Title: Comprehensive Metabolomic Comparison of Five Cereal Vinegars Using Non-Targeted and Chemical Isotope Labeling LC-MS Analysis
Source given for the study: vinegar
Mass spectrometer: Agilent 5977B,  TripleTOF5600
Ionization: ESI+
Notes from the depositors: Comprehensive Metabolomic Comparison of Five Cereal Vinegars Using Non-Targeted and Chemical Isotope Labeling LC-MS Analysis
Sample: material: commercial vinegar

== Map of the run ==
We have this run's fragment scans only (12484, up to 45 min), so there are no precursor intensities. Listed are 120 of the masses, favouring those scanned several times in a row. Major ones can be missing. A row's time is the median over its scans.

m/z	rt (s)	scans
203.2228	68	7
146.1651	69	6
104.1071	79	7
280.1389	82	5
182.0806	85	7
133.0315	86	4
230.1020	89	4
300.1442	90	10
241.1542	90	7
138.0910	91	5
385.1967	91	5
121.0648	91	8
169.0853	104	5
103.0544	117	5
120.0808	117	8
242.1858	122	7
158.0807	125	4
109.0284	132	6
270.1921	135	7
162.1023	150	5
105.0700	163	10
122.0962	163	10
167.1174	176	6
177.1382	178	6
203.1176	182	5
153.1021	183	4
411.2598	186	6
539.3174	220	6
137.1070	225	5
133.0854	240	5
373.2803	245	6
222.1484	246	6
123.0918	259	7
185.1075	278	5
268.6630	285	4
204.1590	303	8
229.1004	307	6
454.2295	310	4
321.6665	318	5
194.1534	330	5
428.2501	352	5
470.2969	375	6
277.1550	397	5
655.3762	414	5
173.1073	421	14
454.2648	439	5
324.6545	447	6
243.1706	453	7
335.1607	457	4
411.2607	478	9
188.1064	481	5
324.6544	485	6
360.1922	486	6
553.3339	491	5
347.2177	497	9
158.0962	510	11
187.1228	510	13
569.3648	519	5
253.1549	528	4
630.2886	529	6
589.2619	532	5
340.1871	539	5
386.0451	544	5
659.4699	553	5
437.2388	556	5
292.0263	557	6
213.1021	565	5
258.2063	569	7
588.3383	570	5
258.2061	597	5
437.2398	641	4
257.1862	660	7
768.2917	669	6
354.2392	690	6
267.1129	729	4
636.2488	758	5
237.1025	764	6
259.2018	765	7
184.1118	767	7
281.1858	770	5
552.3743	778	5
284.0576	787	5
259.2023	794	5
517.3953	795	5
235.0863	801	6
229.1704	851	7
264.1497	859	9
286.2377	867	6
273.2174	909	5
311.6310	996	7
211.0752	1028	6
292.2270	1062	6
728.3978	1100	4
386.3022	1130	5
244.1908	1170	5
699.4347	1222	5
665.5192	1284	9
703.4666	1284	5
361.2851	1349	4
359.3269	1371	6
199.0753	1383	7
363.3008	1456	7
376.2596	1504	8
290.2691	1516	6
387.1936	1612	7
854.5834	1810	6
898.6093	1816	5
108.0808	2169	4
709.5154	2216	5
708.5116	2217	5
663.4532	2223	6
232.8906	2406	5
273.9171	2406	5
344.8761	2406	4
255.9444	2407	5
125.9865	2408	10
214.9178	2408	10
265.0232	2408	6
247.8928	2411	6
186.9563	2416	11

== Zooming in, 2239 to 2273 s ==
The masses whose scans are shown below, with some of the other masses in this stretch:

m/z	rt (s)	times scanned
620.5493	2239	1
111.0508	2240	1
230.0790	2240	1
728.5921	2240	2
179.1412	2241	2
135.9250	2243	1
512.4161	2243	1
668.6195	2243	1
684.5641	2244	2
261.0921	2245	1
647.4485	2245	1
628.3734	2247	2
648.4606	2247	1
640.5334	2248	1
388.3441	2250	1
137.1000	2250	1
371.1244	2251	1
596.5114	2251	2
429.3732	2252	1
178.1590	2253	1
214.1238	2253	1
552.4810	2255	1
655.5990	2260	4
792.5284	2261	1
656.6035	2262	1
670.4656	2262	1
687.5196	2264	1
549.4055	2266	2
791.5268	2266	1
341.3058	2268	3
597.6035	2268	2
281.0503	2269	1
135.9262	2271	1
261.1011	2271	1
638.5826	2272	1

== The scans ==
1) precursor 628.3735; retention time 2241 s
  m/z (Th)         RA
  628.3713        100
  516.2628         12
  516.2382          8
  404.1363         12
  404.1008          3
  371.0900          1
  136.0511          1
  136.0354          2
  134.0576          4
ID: Likely Bemotrizinol, CCCCC(CC)COc1ccc(-c2nc(-c3ccc(OC)cc3)nc(-c3ccc(OCC(CC)CCCC)cc3O)n2)c(O)c1 or a close isomer (C38H49N3O5, [M+H]+). Estimated probability 0.74. Likely class: Phenol ethers.
Chance of each structure for C38H49N3O5 [M+H]+:
0.40 Bemotrizinol, CCCCC(CC)COc1ccc(-c2nc(-c3ccc(OC)cc3)nc(-c3ccc(OCC(CC)CCCC)cc3O)n2)c(O)c1
0.04 CCCCCC(CC)Oc1cccc(-c2nc(-c3ccccc3OC)nc(-c3cccc(OC(CC)CCCCC)c3O)n2)c1O
0.04 CCCCCCCCOc1ccc(-c2nc(-c3ccc(OC)cc3)nc(-c3ccc(OCCCCCCCC)cc3O)n2)c(O)c1
0.52 none of these
Peaks:
628.3713 C38H50N3O5+ (precursor)
404.1363 C23H20N2O5+•
371.0900 C23H15O5+
136.0511 C6H6N3O+

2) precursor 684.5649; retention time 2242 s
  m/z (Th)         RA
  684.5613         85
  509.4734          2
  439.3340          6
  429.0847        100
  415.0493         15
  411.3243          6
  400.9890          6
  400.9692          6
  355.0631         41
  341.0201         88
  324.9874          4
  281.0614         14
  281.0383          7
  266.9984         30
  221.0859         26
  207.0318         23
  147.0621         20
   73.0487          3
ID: Likely siloxane background ion. Estimated probability 0.95.

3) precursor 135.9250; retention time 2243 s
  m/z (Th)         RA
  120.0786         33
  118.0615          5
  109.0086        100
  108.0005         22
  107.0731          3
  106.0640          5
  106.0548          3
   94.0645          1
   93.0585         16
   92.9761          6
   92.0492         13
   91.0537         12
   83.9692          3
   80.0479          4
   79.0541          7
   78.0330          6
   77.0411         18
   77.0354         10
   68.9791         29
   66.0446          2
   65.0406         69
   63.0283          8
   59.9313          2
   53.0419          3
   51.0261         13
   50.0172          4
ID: Unknown.

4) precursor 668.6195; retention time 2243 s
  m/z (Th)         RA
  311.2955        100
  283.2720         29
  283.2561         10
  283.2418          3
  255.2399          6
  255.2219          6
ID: Tentative composition C41H82NO5+. Estimated probability 0.65.
Peaks:
311.2955 C20H39O2+

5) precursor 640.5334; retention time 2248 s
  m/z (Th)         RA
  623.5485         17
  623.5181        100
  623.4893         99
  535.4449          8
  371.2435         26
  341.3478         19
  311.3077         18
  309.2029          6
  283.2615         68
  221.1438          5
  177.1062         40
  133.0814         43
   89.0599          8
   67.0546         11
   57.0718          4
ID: Fragments with one fitting formula: 89.0599 C4H9O2+, 67.0546 C5H7+.

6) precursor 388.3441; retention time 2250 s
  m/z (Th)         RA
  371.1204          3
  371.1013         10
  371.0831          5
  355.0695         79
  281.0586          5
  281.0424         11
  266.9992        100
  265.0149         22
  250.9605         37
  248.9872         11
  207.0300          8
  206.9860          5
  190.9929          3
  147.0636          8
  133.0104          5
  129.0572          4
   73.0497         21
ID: Likely siloxane background ion. Estimated probability 0.95.

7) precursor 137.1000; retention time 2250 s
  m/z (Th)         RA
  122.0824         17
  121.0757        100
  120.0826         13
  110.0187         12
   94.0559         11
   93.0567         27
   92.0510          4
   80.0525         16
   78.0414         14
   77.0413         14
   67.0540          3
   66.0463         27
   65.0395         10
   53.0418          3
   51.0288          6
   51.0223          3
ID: No annotation.

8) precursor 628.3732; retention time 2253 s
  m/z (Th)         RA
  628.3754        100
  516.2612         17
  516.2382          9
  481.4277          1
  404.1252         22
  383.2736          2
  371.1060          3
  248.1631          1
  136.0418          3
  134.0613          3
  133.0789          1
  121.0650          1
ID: [M+H]+ of C38H49N3O5, probably Bemotrizinol, CCCCC(CC)COc1ccc(-c2nc(-c3ccc(OC)cc3)nc(-c3ccc(OCC(CC)CCCC)cc3O)n2)c(O)c1. Estimated probability 0.87. Likely class: Phenol ethers. This scan alone may not settle the call.
Chance of each structure for C38H49N3O5 [M+H]+:
0.87 Bemotrizinol, CCCCC(CC)COc1ccc(-c2nc(-c3ccc(OC)cc3)nc(-c3ccc(OCC(CC)CCCC)cc3O)n2)c(O)c1
0.13 none of these
Peaks:
628.3754 C38H50N3O5+ (precursor)
516.2612 C31H36N2O5+•
404.1252 C22H18N3O5+
383.2736 C29H35+
248.1631 C15H22NO2+
134.0613 C8H8NO+

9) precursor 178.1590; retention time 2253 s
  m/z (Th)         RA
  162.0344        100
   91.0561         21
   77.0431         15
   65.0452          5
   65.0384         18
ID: Tentative composition C12H20N+. Much of the strong signal is not assigned to this ion.

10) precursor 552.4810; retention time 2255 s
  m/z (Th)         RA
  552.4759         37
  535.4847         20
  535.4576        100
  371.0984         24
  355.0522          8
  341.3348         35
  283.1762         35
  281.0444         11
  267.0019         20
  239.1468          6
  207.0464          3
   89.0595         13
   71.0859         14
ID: Neutral losses: NH3 to 535.4576. Fragments with one fitting formula: 89.0595 C4H9O2+, 71.0859 C5H11+.

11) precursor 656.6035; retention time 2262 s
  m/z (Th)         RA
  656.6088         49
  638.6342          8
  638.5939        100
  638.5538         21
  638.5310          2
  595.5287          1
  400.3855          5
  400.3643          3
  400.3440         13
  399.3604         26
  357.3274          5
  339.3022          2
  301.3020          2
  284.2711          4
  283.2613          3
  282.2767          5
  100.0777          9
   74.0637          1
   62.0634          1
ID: Likely formula C39H78N2O5 ([M+H]+, ion C39H79N2O5+). The selected precursor is its M+1 isotope peak. Estimated probability 0.80.

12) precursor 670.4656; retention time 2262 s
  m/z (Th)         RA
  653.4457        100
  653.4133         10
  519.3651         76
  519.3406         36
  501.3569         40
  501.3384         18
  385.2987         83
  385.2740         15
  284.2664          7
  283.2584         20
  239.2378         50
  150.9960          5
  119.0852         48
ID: Tentative composition C40H64NO7+. Estimated probability 0.62.
Peaks:
653.4457 C40H61O7+
519.3651 C31H51O6+
501.3569 C31H49O5+
385.2987 C25H39NO2+•
385.2740 C25H37O3+
239.2378 C16H31O+
119.0852 C9H11+

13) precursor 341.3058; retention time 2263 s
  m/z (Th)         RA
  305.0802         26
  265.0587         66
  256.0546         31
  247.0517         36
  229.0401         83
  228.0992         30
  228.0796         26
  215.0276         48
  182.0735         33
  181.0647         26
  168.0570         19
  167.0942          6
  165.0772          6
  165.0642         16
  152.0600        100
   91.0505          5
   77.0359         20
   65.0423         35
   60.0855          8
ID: Tentative composition C21H41O3+. The call may need more than this one scan.

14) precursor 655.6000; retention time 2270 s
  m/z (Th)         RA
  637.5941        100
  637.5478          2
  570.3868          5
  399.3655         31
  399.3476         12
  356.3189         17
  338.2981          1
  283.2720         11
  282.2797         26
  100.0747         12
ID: Composition C39H79N2O5+; not identified further. This scan alone may not settle the call.

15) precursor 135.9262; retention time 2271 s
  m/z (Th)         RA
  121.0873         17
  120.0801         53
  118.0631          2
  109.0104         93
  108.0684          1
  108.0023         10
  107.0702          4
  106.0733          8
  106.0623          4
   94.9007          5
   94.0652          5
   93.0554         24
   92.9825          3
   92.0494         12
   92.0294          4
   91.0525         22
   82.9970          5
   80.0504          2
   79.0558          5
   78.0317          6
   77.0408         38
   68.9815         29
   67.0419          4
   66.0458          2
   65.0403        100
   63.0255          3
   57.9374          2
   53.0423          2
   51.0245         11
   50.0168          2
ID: No confident match or formula.

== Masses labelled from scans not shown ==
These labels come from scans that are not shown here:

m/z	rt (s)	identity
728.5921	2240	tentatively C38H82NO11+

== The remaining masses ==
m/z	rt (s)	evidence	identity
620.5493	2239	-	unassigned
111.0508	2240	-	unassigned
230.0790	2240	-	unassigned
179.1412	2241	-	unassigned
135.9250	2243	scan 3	unassigned
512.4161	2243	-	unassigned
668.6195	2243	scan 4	tentatively C41H82NO5+
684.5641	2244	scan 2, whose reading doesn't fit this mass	unassigned
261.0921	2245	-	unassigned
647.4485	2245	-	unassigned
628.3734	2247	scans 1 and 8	likely Bemotrizinol or an isomer, C38H49N3O5 [M+H]+, usually a lab contaminant
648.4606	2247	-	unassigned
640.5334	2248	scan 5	unassigned
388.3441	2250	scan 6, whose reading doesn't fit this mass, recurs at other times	unassigned (perhaps background, or a peak's tail)
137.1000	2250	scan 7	unassigned
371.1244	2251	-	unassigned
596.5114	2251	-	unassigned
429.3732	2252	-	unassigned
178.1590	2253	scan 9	tentatively C12H20N+ (the spectrum may be mixed)
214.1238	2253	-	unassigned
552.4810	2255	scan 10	unassigned
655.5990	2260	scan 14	probably C39H79N2O5+
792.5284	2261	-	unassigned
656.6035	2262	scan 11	perhaps an isotope peak of C39H79N2O5+
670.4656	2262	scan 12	tentatively C40H64NO7+
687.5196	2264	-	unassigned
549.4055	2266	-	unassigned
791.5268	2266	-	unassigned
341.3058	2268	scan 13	tentatively C21H41O3+
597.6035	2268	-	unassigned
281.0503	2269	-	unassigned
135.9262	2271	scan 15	unassigned
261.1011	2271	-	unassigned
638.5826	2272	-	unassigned